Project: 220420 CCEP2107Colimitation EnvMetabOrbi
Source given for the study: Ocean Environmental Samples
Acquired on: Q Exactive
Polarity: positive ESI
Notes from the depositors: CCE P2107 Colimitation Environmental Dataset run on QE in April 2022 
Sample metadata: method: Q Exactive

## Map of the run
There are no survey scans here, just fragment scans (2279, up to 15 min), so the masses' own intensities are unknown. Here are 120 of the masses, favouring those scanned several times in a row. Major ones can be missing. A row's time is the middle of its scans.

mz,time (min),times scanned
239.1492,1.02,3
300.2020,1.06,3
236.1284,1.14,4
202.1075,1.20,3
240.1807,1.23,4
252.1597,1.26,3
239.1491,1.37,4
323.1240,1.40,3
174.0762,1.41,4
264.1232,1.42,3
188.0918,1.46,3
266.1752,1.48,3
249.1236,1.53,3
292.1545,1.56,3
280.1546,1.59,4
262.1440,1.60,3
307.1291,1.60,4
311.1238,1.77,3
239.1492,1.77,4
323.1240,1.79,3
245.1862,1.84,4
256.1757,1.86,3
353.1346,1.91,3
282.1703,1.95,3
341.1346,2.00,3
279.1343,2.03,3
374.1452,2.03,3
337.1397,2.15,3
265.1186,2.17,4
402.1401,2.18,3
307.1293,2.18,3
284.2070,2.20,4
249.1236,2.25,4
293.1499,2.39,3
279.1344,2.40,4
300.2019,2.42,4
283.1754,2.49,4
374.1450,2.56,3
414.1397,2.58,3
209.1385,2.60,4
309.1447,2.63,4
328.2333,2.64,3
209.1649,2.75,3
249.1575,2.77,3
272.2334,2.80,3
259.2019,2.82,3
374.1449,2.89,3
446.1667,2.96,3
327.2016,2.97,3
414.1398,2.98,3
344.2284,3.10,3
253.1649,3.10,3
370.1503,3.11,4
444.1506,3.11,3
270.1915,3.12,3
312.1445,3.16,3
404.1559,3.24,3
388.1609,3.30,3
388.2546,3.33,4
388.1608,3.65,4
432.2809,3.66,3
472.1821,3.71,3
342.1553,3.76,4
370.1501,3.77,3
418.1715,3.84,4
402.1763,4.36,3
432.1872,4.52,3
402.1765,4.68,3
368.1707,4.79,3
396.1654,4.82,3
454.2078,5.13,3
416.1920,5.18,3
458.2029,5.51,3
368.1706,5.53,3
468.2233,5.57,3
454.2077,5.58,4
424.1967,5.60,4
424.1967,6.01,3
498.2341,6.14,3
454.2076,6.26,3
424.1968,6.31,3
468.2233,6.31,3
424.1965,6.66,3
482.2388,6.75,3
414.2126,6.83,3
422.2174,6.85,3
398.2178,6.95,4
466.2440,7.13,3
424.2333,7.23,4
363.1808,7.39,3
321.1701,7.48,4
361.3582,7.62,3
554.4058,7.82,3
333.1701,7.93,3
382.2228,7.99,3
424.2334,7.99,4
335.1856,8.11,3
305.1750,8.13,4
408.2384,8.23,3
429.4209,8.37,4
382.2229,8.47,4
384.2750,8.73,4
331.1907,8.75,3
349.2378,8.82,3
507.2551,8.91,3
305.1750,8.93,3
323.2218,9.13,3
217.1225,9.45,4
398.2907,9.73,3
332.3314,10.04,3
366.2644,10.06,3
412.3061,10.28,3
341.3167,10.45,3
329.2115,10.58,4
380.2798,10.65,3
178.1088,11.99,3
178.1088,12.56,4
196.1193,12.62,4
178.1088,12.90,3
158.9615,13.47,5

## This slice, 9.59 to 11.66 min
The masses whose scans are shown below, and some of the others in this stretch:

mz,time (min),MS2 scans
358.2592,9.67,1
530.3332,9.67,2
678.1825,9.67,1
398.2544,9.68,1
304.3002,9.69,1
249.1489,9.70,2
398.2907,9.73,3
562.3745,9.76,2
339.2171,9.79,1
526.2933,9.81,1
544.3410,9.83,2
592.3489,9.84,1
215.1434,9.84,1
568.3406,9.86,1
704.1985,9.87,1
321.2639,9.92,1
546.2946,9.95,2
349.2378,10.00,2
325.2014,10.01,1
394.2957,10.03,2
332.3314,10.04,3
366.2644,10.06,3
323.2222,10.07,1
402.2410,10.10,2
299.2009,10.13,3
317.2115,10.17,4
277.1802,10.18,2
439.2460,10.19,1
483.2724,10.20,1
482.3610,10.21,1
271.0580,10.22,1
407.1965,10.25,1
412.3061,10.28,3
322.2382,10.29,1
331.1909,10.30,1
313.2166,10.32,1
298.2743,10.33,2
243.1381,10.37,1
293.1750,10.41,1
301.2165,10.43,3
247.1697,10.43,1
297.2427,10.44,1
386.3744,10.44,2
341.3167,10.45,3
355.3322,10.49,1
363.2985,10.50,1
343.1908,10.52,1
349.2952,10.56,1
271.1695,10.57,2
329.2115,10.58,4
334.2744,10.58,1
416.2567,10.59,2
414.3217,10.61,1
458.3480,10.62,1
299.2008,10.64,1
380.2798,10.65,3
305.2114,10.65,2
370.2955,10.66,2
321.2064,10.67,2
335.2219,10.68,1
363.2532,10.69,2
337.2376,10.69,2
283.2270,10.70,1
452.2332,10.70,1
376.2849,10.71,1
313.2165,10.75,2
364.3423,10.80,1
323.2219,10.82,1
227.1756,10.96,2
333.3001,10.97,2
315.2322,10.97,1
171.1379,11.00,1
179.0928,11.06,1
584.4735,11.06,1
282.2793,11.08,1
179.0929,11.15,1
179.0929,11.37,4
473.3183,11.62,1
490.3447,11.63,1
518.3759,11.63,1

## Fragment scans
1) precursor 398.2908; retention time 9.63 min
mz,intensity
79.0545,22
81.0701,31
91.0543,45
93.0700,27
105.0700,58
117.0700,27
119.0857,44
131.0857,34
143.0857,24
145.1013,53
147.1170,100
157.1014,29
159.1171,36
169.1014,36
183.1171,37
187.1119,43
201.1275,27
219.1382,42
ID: Likely formula C22H36O5 ([M+NH4]+, ion C22H40NO5+). Estimated probability 0.97.
Peak assignments: 79.0545 C6H7+ | 81.0701 C6H9+ | 91.0543 C7H7+ | 93.0700 C7H9+ | 105.0700 C8H9+ | 117.0700 C9H9+ | 119.0857 C9H11+ | 131.0857 C10H11+ | 143.0857 C11H11+ | 145.1013 C11H13+ | 147.1170 C11H15+ | 157.1014 C12H13+ | 159.1171 C12H15+ | 169.1014 C13H13+ | 183.1171 C14H15+ | 187.1119 C13H15O+ | 201.1275 C14H17O+

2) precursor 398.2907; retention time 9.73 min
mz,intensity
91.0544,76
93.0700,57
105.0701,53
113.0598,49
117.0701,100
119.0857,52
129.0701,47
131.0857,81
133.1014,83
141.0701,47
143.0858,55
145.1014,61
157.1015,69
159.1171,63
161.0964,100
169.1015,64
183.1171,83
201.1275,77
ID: The ion is C22H40NO5+. Estimated probability 1.00.
Peak assignments: 91.0544 C7H7+ | 93.0700 C7H9+ | 105.0701 C8H9+ | 113.0598 C6H9O2+ | 117.0701 C9H9+ | 119.0857 C9H11+ | 129.0701 C10H9+ | 131.0857 C10H11+ | 133.1014 C10H13+ | 141.0701 C11H9+ | 143.0858 C11H11+ | 145.1014 C11H13+ | 157.1015 C12H13+ | 159.1171 C12H15+ | 161.0964 C11H13O+ | 169.1015 C13H13+ | 183.1171 C14H15+ | 201.1275 C14H17O+

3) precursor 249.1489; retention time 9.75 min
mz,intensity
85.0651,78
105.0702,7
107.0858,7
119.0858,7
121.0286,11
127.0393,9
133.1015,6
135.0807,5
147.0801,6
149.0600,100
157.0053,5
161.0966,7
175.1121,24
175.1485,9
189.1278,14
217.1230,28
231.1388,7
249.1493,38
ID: The ion is C15H21O3+. Estimated probability 1.00.
Peak assignments: 85.0651 C5H9O+ | 105.0702 C8H9+ | 107.0858 C8H11+ | 119.0858 C9H11+ | 121.0286 C7H5O2+ | 127.0393 C6H7O3+ | 133.1015 C10H13+ | 135.0807 C9H11O+ | 147.0801 C10H11O+ | 149.0600 C9H9O2+ | 161.0966 C11H13O+ | 175.1121 C12H15O+ | 175.1485 C13H19+ | 189.1278 C13H17O+ | 217.1230 C14H17O2+ | 231.1388 C15H19O2+ | 249.1493 precursor

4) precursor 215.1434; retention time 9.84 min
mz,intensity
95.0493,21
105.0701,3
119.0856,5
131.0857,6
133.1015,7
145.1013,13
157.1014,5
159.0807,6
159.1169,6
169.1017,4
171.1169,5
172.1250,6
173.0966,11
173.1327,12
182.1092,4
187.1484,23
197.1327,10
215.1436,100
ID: The ion is C15H19O+. Estimated probability 1.00.
Peak assignments: 95.0493 C6H7O+ | 105.0701 C8H9+ | 119.0856 C9H11+ | 131.0857 C10H11+ | 133.1015 C10H13+ | 145.1013 C11H13+ | 157.1014 C12H13+ | 159.0807 C11H11O+ | 159.1169 C12H15+ | 169.1017 C13H13+ | 171.1169 C13H15+ | 172.1250 C13H16+• | 173.0966 C12H13O+ | 173.1327 C13H17+ | 182.1092 C14H14+• | 187.1484 C14H19+ | 197.1327 C15H17+ | 215.1436 precursor

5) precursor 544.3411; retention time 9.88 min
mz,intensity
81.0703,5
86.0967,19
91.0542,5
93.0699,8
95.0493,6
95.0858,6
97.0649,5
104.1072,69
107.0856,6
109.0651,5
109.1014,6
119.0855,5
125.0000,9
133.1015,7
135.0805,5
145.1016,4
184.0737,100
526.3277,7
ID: Lipid: LPC 20:4 (C28H50NO7P, [M+H]+).
Peak assignments: 81.0703 C6H9+ | 86.0967 C5H12N+ | 91.0542 C7H7+ | 93.0699 C7H9+ | 95.0493 C6H7O+ | 95.0858 C7H11+ | 97.0649 C6H9O+ | 104.1072 C5H14NO+ | 107.0856 C8H11+ | 109.0651 C7H9O+ | 109.1014 C8H13+ | 119.0855 C9H11+ | 125.0000 C2H6O4P+ | 133.1015 C10H13+ | 135.0805 C9H11O+ | 145.1016 C11H13+ | 184.0737 C5H15NO4P+

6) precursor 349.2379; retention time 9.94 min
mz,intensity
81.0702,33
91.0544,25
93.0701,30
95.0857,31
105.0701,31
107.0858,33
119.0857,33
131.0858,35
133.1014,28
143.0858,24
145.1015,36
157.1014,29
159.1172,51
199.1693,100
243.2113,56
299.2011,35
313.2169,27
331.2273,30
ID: The ion is C21H33O4+. Estimated probability 1.00.
Peak assignments: 81.0702 C6H9+ | 91.0544 C7H7+ | 93.0701 C7H9+ | 95.0857 C7H11+ | 105.0701 C8H9+ | 107.0858 C8H11+ | 119.0857 C9H11+ | 131.0858 C10H11+ | 133.1014 C10H13+ | 143.0858 C11H11+ | 145.1015 C11H13+ | 157.1014 C12H13+ | 159.1172 C12H15+ | 199.1693 C12H23O2+ | 243.2113 C18H27+ | 299.2011 C20H27O2+ | 313.2169 C21H29O2+ | 331.2273 C21H31O3+

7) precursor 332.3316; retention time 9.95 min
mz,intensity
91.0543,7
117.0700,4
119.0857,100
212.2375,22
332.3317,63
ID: The ion is C23H42N+. Estimated probability 1.00.
Peak assignments: 91.0543 C7H7+ | 119.0857 C9H11+ | 212.2375 C14H30N+ | 332.3317 precursor

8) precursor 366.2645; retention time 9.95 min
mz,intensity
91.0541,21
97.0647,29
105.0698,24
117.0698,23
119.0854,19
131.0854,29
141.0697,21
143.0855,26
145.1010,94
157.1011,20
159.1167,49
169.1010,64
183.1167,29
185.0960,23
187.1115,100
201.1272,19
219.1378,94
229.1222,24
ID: The ion is C21H36NO4+. Estimated probability 0.98.
Peak assignments: 91.0541 C7H7+ | 97.0647 C6H9O+ | 105.0698 C8H9+ | 117.0698 C9H9+ | 119.0854 C9H11+ | 131.0854 C10H11+ | 141.0697 C11H9+ | 143.0855 C11H11+ | 145.1010 C11H13+ | 157.1011 C12H13+ | 159.1167 C12H15+ | 169.1010 C13H13+ | 183.1167 C14H15+ | 185.0960 C13H13O+ | 187.1115 C13H15O+ | 201.1272 C14H17O+ | 219.1378 C14H19O2+

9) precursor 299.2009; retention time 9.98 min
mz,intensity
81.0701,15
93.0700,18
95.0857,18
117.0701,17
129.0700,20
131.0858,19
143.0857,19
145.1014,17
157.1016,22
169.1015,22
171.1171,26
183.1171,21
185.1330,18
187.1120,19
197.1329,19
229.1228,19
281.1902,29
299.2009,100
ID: The ion is C20H27O2+. Estimated probability 1.00.
Peak assignments: 81.0701 C6H9+ | 93.0700 C7H9+ | 95.0857 C7H11+ | 117.0701 C9H9+ | 129.0700 C10H9+ | 131.0858 C10H11+ | 143.0857 C11H11+ | 145.1014 C11H13+ | 157.1016 C12H13+ | 169.1015 C13H13+ | 171.1171 C13H15+ | 183.1171 C14H15+ | 185.1330 C14H17+ | 187.1120 C13H15O+ | 197.1329 C15H17+ | 229.1228 C15H17O2+ | 281.1902 C20H25O+ | 299.2009 precursor

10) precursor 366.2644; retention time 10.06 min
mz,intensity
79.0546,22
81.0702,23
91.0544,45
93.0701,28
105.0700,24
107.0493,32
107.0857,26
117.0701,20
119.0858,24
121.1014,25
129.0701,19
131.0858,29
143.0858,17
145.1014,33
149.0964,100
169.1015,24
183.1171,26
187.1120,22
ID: Likely formula C21H32O4 ([M+NH4]+, ion C21H36NO4+). Estimated probability 0.99.
Peak assignments: 79.0546 C6H7+ | 81.0702 C6H9+ | 91.0544 C7H7+ | 93.0701 C7H9+ | 105.0700 C8H9+ | 107.0493 C7H7O+ | 107.0857 C8H11+ | 117.0701 C9H9+ | 119.0858 C9H11+ | 121.1014 C9H13+ | 129.0701 C10H9+ | 131.0858 C10H11+ | 143.0858 C11H11+ | 145.1014 C11H13+ | 149.0964 C10H13O+ | 169.1015 C13H13+ | 183.1171 C14H15+ | 187.1120 C13H15O+

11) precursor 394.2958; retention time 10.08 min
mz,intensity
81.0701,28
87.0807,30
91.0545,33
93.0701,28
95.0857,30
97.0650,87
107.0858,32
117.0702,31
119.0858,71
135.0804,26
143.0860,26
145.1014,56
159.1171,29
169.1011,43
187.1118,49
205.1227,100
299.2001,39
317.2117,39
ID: Tentative composition C23H40NO4+. Estimated probability 0.88.
Peak assignments: 81.0701 C6H9+ | 87.0807 C5H11O+ | 91.0545 C7H7+ | 93.0701 C7H9+ | 95.0857 C7H11+ | 97.0650 C6H9O+ | 107.0858 C8H11+ | 117.0702 C9H9+ | 119.0858 C9H11+ | 135.0804 C9H11O+ | 143.0860 C11H11+ | 145.1014 C11H13+ | 159.1171 C12H15+ | 169.1011 C13H13+ | 187.1118 C13H15O+ | 205.1227 C13H17O2+ | 299.2001 C20H27O2+ | 317.2117 C20H29O3+

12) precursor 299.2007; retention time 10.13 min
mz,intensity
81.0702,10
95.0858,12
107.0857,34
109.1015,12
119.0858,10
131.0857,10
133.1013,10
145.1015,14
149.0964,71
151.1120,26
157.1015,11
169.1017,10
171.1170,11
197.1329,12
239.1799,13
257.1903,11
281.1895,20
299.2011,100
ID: The ion is C20H27O2+. Estimated probability 1.00.
Peak assignments: 81.0702 C6H9+ | 95.0858 C7H11+ | 107.0857 C8H11+ | 109.1015 C8H13+ | 119.0858 C9H11+ | 131.0857 C10H11+ | 133.1013 C10H13+ | 145.1015 C11H13+ | 149.0964 C10H13O+ | 151.1120 C10H15O+ | 157.1015 C12H13+ | 169.1017 C13H13+ | 171.1170 C13H15+ | 197.1329 C15H17+ | 239.1799 C18H23+ | 257.1903 C18H25O+ | 281.1895 C20H25O+ | 299.2011 precursor

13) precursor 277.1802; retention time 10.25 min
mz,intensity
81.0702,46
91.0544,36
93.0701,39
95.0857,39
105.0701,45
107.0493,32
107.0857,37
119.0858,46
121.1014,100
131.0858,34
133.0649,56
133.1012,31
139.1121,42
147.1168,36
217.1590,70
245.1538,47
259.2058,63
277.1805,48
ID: The ion is C17H25O3+. Estimated probability 1.00.
Peak assignments: 81.0702 C6H9+ | 91.0544 C7H7+ | 93.0701 C7H9+ | 95.0857 C7H11+ | 105.0701 C8H9+ | 107.0493 C7H7O+ | 107.0857 C8H11+ | 119.0858 C9H11+ | 121.1014 C9H13+ | 131.0858 C10H11+ | 133.0649 C9H9O+ | 133.1012 C10H13+ | 139.1121 C9H15O+ | 147.1168 C11H15+ | 217.1590 C15H21O+ | 245.1538 C16H21O2+ | 277.1805 precursor

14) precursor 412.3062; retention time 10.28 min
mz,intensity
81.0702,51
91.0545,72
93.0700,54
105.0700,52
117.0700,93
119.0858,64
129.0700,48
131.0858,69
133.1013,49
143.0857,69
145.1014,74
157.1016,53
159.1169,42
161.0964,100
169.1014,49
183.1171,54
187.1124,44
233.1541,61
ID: Likely formula C23H38O5 ([M+NH4]+, ion C23H42NO5+). Estimated probability 0.94.
Peak assignments: 81.0702 C6H9+ | 91.0545 C7H7+ | 93.0700 C7H9+ | 105.0700 C8H9+ | 117.0700 C9H9+ | 119.0858 C9H11+ | 129.0700 C10H9+ | 131.0858 C10H11+ | 133.1013 C10H13+ | 143.0857 C11H11+ | 145.1014 C11H13+ | 157.1016 C12H13+ | 159.1169 C12H15+ | 161.0964 C11H13O+ | 169.1014 C13H13+ | 183.1171 C14H15+ | 187.1124 C13H15O+

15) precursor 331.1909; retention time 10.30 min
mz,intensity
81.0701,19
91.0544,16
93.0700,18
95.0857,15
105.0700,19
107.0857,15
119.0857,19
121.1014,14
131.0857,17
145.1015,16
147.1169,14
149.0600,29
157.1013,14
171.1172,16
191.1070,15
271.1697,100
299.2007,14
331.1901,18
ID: Likely formula C20H26O4 ([M+H]+, ion C20H27O4+). Estimated probability 0.77.
Peak assignments: 81.0701 C6H9+ | 91.0544 C7H7+ | 93.0700 C7H9+ | 95.0857 C7H11+ | 105.0700 C8H9+ | 107.0857 C8H11+ | 119.0857 C9H11+ | 121.1014 C9H13+ | 131.0857 C10H11+ | 145.1015 C11H13+ | 147.1169 C11H15+ | 149.0600 C9H9O2+ | 157.1013 C12H13+ | 171.1172 C13H15+ | 191.1070 C12H15O2+ | 271.1697 C18H23O2+ | 331.1901 precursor

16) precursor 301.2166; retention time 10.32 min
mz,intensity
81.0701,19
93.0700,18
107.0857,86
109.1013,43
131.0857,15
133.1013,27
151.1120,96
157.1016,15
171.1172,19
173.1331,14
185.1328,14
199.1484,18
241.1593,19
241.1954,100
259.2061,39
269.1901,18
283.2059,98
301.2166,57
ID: The ion is C20H29O2+. Estimated probability 1.00.
Peak assignments: 81.0701 C6H9+ | 93.0700 C7H9+ | 107.0857 C8H11+ | 109.1013 C8H13+ | 131.0857 C10H11+ | 133.1013 C10H13+ | 151.1120 C10H15O+ | 157.1016 C12H13+ | 171.1172 C13H15+ | 173.1331 C13H17+ | 185.1328 C14H17+ | 199.1484 C15H19+ | 241.1593 C17H21O+ | 241.1954 C18H25+ | 259.2061 C18H27O+ | 269.1901 C19H25O+ | 283.2059 C20H27O+ | 301.2166 precursor

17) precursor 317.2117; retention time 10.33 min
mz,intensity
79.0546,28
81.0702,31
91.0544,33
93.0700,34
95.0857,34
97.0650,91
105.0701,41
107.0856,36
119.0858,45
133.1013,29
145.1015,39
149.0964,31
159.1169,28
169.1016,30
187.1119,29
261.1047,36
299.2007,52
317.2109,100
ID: The ion is C20H29O3+. Estimated probability 1.00.
Peak assignments: 79.0546 C6H7+ | 81.0702 C6H9+ | 91.0544 C7H7+ | 93.0700 C7H9+ | 95.0857 C7H11+ | 97.0650 C6H9O+ | 105.0701 C8H9+ | 107.0856 C8H11+ | 119.0858 C9H11+ | 133.1013 C10H13+ | 145.1015 C11H13+ | 149.0964 C10H13O+ | 159.1169 C12H15+ | 169.1016 C13H13+ | 187.1119 C13H15O+ | 299.2007 C20H27O2+ | 317.2109 precursor
Structure candidates for C20H28O3 [M+H]+, most likely first: Gestronol, CC(=O)C1(O)CCC2C3CCC4=CC(=O)CCC4C3CCC21C: 0.12 | CCC=CC=COC=CC=CCC=CCC=CCCCC(=O)O: 0.04 | none of these: 0.84

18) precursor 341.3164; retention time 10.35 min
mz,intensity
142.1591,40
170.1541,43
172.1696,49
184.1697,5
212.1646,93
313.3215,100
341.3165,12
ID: The ion is C20H41N2O2+. Estimated probability 1.00.
Peak assignments: 142.1591 C9H20N+ | 170.1541 C10H20NO+ | 172.1696 C10H22NO+ | 184.1697 C11H22NO+ | 212.1646 C12H22NO2+ | 313.3215 C19H41N2O+ | 341.3165 precursor

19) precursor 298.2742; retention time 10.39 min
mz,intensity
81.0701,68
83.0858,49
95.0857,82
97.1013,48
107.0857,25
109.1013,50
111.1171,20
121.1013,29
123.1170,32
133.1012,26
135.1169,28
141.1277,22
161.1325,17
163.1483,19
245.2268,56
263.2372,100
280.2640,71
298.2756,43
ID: The ion is C18H36NO2+. Estimated probability 1.00.
Peak assignments: 81.0701 C6H9+ | 83.0858 C6H11+ | 95.0857 C7H11+ | 97.1013 C7H13+ | 107.0857 C8H11+ | 109.1013 C8H13+ | 111.1171 C8H15+ | 121.1013 C9H13+ | 123.1170 C9H15+ | 133.1012 C10H13+ | 135.1169 C10H15+ | 141.1277 C9H17O+ | 161.1325 C12H17+ | 163.1483 C12H19+ | 245.2268 C18H29+ | 263.2372 C18H31O+ | 280.2640 C18H34NO+ | 298.2756 precursor

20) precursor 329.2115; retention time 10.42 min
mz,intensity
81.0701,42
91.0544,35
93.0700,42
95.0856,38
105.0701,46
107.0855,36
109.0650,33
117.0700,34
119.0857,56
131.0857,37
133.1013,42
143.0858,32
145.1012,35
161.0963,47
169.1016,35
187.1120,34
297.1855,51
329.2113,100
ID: The ion is C21H29O3+. Estimated probability 1.00.
Peak assignments: 81.0701 C6H9+ | 91.0544 C7H7+ | 93.0700 C7H9+ | 95.0856 C7H11+ | 105.0701 C8H9+ | 107.0855 C8H11+ | 109.0650 C7H9O+ | 117.0700 C9H9+ | 119.0857 C9H11+ | 131.0857 C10H11+ | 133.1013 C10H13+ | 143.0858 C11H11+ | 145.1012 C11H13+ | 161.0963 C11H13O+ | 169.1016 C13H13+ | 187.1120 C13H15O+ | 297.1855 C20H25O2+ | 329.2113 precursor

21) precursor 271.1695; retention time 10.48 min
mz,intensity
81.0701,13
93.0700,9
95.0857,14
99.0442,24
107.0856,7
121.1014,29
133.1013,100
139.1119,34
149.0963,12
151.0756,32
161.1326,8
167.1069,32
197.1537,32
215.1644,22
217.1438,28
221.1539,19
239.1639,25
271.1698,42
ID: The ion is C18H23O2+. Estimated probability 0.99.
Peak assignments: 81.0701 C6H9+ | 93.0700 C7H9+ | 95.0857 C7H11+ | 99.0442 C5H7O2+ | 107.0856 C8H11+ | 121.1014 C9H13+ | 133.1013 C10H13+ | 139.1119 C9H15O+ | 149.0963 C10H13O+ | 151.0756 C9H11O2+ | 161.1326 C12H17+ | 167.1069 C10H15O2+ | 221.1539 C14H21O2+ | 271.1698 precursor

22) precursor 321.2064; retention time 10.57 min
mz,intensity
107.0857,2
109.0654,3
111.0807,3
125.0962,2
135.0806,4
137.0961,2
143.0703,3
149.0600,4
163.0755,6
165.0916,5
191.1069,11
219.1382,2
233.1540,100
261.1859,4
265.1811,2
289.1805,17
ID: The ion is C19H29O4+. Estimated probability 0.99.
Peak assignments: 149.0600 C9H9O2+ | 163.0755 C10H11O2+ | 165.0916 C10H13O2+ | 191.1069 C12H15O2+ | 233.1540 C15H21O2+ | 289.1805 C18H25O3+

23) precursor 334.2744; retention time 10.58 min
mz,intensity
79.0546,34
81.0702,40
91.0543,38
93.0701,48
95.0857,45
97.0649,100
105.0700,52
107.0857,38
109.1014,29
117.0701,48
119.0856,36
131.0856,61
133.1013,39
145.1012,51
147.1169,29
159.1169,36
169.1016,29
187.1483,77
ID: Likely formula C21H32O2 ([M+NH4]+, ion C21H36NO2+). Estimated probability 0.85.
Peak assignments: 79.0546 C6H7+ | 81.0702 C6H9+ | 91.0543 C7H7+ | 93.0701 C7H9+ | 95.0857 C7H11+ | 97.0649 C6H9O+ | 105.0700 C8H9+ | 107.0857 C8H11+ | 109.1014 C8H13+ | 117.0701 C9H9+ | 119.0856 C9H11+ | 131.0856 C10H11+ | 133.1013 C10H13+ | 145.1012 C11H13+ | 147.1169 C11H15+ | 159.1169 C12H15+ | 169.1016 C13H13+ | 187.1483 C14H19+

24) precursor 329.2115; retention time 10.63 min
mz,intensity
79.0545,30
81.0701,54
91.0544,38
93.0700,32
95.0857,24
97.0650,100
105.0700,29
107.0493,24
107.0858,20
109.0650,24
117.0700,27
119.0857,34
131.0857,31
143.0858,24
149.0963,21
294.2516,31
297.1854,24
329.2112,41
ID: The ion is C21H29O3+. Estimated probability 1.00.
Peak assignments: 79.0545 C6H7+ | 81.0701 C6H9+ | 91.0544 C7H7+ | 93.0700 C7H9+ | 95.0857 C7H11+ | 97.0650 C6H9O+ | 105.0700 C8H9+ | 107.0493 C7H7O+ | 107.0858 C8H11+ | 109.0650 C7H9O+ | 117.0700 C9H9+ | 119.0857 C9H11+ | 131.0857 C10H11+ | 143.0858 C11H11+ | 149.0963 C10H13O+ | 297.1854 C20H25O2+ | 329.2112 precursor

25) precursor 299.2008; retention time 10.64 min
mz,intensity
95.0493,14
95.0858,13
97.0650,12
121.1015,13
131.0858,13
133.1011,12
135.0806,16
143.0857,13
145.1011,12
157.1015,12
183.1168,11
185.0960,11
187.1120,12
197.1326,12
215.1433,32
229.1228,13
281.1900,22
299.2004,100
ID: The ion is C20H27O2+. Estimated probability 1.00.
Peak assignments: 95.0493 C6H7O+ | 95.0858 C7H11+ | 97.0650 C6H9O+ | 121.1015 C9H13+ | 131.0858 C10H11+ | 133.1011 C10H13+ | 135.0806 C9H11O+ | 143.0857 C11H11+ | 145.1011 C11H13+ | 157.1015 C12H13+ | 183.1168 C14H15+ | 185.0960 C13H13O+ | 187.1120 C13H15O+ | 197.1326 C15H17+ | 215.1433 C15H19O+ | 229.1228 C15H17O2+ | 281.1900 C20H25O+ | 299.2004 precursor

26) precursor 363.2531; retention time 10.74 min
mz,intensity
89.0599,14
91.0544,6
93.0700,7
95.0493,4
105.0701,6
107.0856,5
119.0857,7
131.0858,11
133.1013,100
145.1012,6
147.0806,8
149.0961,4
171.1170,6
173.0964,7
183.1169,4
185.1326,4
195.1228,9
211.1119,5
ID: Likely formula C22H34O4 ([M+H]+, ion C22H35O4+). Estimated probability 0.94.
Peak assignments: 91.0544 C7H7+ | 93.0700 C7H9+ | 95.0493 C6H7O+ | 105.0701 C8H9+ | 107.0856 C8H11+ | 119.0857 C9H11+ | 131.0858 C10H11+ | 133.1013 C10H13+ | 145.1012 C11H13+ | 147.0806 C10H11O+ | 149.0961 C10H13O+ | 171.1170 C13H15+ | 173.0964 C12H13O+ | 183.1169 C14H15+ | 185.1326 C14H17+

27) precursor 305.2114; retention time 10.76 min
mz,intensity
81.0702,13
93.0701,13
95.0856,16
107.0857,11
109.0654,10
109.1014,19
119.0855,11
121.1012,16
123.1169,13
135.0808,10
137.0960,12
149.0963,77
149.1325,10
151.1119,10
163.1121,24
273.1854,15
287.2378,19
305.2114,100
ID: The ion is C19H29O3+. Estimated probability 1.00.
Peak assignments: 81.0702 C6H9+ | 93.0701 C7H9+ | 95.0856 C7H11+ | 107.0857 C8H11+ | 109.0654 C7H9O+ | 109.1014 C8H13+ | 119.0855 C9H11+ | 121.1012 C9H13+ | 123.1169 C9H15+ | 135.0808 C9H11O+ | 137.0960 C9H13O+ | 149.0963 C10H13O+ | 149.1325 C11H17+ | 151.1119 C10H15O+ | 163.1121 C11H15O+ | 273.1854 C18H25O2+ | 305.2114 precursor

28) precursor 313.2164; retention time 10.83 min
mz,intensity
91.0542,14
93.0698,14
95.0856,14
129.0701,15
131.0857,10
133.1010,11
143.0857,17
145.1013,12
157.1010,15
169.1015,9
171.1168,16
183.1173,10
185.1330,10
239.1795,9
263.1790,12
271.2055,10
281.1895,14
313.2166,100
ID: The ion is C21H29O2+. Estimated probability 1.00.
Peak assignments: 91.0542 C7H7+ | 93.0698 C7H9+ | 95.0856 C7H11+ | 129.0701 C10H9+ | 131.0857 C10H11+ | 133.1010 C10H13+ | 143.0857 C11H11+ | 145.1013 C11H13+ | 157.1010 C12H13+ | 169.1015 C13H13+ | 171.1168 C13H15+ | 183.1173 C14H15+ | 185.1330 C14H17+ | 239.1795 C18H23+ | 263.1790 C20H23+ | 271.2055 C19H27O+ | 281.1895 C20H25O+ | 313.2166 precursor

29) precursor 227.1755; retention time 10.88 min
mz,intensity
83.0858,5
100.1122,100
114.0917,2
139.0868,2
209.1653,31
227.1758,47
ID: The ion is C12H23N2O2+. Estimated probability 1.00.
Peak assignments: 83.0858 C6H11+ | 100.1122 C6H14N+ | 209.1653 C12H21N2O+ | 227.1758 precursor

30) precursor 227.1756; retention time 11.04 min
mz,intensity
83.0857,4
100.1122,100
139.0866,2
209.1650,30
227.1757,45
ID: The ion is C12H23N2O2+. Estimated probability 1.00.
Peak assignments: 83.0857 C6H11+ | 100.1122 C6H14N+ | 209.1650 C12H21N2O+ | 227.1757 precursor

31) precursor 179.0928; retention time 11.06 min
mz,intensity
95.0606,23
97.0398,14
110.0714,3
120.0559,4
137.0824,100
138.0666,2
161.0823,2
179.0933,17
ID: The ion is C8H11N4O+. Estimated probability 1.00.
Peak assignments: 95.0606 C5H7N2+ | 97.0398 C4H5N2O+ | 137.0824 C6H9N4+ | 179.0933 precursor

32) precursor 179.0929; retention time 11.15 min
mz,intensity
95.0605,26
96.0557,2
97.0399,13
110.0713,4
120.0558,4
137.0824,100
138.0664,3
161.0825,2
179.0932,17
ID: The ion is C8H11N4O+. Estimated probability 1.00.
Peak assignments: 95.0605 C5H7N2+ | 97.0399 C4H5N2O+ | 120.0558 C6H6N3+ | 137.0824 C6H9N4+ | 179.0932 precursor

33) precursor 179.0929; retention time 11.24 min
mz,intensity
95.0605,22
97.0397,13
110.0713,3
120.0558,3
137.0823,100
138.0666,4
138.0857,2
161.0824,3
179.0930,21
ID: The ion is C8H11N4O+. Estimated probability 1.00.
Peak assignments: 95.0605 C5H7N2+ | 97.0397 C4H5N2O+ | 137.0823 C6H9N4+ | 179.0930 precursor

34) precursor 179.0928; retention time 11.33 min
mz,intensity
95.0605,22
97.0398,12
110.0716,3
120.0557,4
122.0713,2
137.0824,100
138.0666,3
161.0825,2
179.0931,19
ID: The ion is C8H11N4O+. Estimated probability 1.00.
Peak assignments: 95.0605 C5H7N2+ | 97.0398 C4H5N2O+ | 137.0824 C6H9N4+ | 179.0931 precursor

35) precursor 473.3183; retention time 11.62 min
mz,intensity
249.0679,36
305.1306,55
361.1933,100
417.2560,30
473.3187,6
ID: Likely formula C29H45O3P ([M+H]+, ion C29H46O3P+). Estimated probability 0.93.
Peak assignments: 249.0679 C13H14O3P+ | 305.1306 C17H22O3P+ | 361.1933 C21H30O3P+ | 417.2560 C25H38O3P+ | 473.3187 precursor
Structure candidates for C29H45O3P [M+H]+, most likely first: CC(C)(C)c1ccc(OP(C)(=O)Oc2ccc(C(C)(C)C)cc2C(C)(C)C)c(C(C)(C)C)c1: 0.25 | bis(2,4-ditert-butylphenyl) methyl phosphite, COP(Oc1ccc(C(C)(C)C)cc1C(C)(C)C)Oc1ccc(C(C)(C)C)cc1C(C)(C)C: 0.14 | Cc1cc(C(C)(C)C)c(OP(O)Oc2ccc(C(C)(C)C)cc2C(C)(C)C)c(C(C)(C)C)c1: 0.11 | none of these: 0.50

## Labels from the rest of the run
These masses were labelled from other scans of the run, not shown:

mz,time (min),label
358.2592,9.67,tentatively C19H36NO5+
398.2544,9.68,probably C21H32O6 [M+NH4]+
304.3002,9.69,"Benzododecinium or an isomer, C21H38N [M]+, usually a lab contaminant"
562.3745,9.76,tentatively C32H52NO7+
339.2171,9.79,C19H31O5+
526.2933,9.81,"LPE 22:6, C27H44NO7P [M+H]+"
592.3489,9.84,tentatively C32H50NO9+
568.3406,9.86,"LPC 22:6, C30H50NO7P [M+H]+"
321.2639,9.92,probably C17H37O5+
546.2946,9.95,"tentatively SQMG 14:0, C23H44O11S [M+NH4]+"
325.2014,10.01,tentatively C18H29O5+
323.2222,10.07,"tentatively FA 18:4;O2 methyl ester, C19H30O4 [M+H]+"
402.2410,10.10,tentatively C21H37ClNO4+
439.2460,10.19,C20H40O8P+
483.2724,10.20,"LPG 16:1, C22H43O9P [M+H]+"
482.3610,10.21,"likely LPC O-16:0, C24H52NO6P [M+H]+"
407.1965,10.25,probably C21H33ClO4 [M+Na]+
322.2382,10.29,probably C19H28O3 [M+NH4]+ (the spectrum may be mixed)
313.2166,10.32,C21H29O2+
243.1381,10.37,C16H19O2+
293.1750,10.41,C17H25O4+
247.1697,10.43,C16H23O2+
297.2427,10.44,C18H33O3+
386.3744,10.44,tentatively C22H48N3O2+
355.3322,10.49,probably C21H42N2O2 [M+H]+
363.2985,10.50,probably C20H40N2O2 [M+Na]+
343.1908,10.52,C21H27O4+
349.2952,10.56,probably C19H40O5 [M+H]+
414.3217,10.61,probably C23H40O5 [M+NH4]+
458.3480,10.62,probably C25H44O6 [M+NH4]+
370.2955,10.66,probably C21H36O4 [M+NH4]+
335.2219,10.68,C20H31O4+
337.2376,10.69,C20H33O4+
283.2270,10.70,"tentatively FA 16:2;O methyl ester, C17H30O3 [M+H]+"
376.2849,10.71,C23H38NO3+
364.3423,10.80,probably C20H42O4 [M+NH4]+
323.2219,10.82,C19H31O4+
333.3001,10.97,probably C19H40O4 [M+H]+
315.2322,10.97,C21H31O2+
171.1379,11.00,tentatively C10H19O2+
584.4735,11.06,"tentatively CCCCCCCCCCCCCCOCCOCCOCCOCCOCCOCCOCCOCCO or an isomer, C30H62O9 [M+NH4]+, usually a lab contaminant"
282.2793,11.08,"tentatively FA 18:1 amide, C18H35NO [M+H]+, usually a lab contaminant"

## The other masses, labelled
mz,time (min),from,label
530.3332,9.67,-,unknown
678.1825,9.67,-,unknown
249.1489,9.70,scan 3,C15H21O3+
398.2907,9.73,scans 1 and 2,probably C22H36O5 [M+NH4]+
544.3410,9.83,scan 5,"LPC 20:4, C28H50NO7P [M+H]+"
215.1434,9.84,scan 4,C15H19O+
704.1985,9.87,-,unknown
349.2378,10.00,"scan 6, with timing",probably [M+H]+ of the molecule that gives 366.2644 (C21H32O4)
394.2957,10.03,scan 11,tentatively C23H40NO4+
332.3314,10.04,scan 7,C23H42N+
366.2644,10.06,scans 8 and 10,probably C21H32O4 [M+NH4]+
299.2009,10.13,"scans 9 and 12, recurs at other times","C20H27O2+ (perhaps background, or a peak's tail)"
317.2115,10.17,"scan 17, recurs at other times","C20H29O3+ (perhaps background, or a peak's tail)"
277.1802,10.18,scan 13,C17H25O3+
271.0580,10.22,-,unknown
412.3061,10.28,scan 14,probably C23H38O5 [M+NH4]+
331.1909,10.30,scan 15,probably C20H26O4 [M+H]+
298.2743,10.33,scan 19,C18H36NO2+
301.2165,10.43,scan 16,C20H29O2+
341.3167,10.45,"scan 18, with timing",probably [M+H]+ of the molecule that gives 363.2985 (C20H40N2O2)
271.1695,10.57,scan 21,C18H23O2+
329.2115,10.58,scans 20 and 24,C21H29O3+
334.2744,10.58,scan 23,probably C21H32O2 [M+NH4]+
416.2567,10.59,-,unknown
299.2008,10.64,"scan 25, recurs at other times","C20H27O2+ (perhaps background, or a peak's tail)"
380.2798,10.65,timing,probably [M+NH4]+ of the molecule that gives 363.2532 (C22H34O4)
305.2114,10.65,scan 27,C19H29O3+
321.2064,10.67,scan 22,C19H29O4+
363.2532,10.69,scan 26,probably C22H34O4 [M+H]+
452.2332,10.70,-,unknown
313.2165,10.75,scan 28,C21H29O2+
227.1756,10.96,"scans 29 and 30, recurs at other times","C12H23N2O2+ (perhaps background, or a peak's tail)"
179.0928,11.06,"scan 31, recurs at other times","C8H11N4O+ (perhaps background, or a peak's tail)"
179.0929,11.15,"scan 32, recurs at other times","C8H11N4O+ (perhaps background, or a peak's tail)"
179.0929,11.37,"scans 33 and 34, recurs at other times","C8H11N4O+ (perhaps background, or a peak's tail)"
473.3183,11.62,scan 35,probably C29H45O3P [M+H]+
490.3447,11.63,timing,probably [M+NH4]+ of the molecule that gives 473.3183 (C29H45O3P)
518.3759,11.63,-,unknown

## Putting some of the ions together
- At 10.06 min, 2 masses probably come from one molecule, C21H32O4: 366.2644 [M+NH4]+ and 349.2378 [M+H]+.
- At 10.50 min, 2 masses probably come from one molecule, C20H40N2O2: 363.2985 [M+Na]+ and 341.3167 [M+H]+.
- At 10.69 min, 2 masses probably come from one molecule, C22H34O4: 363.2532 [M+H]+ and 380.2798 [M+NH4]+.
- At 11.62 min, 2 masses probably come from one molecule, C29H45O3P: 473.3183 [M+H]+ and 490.3447 [M+NH4]+.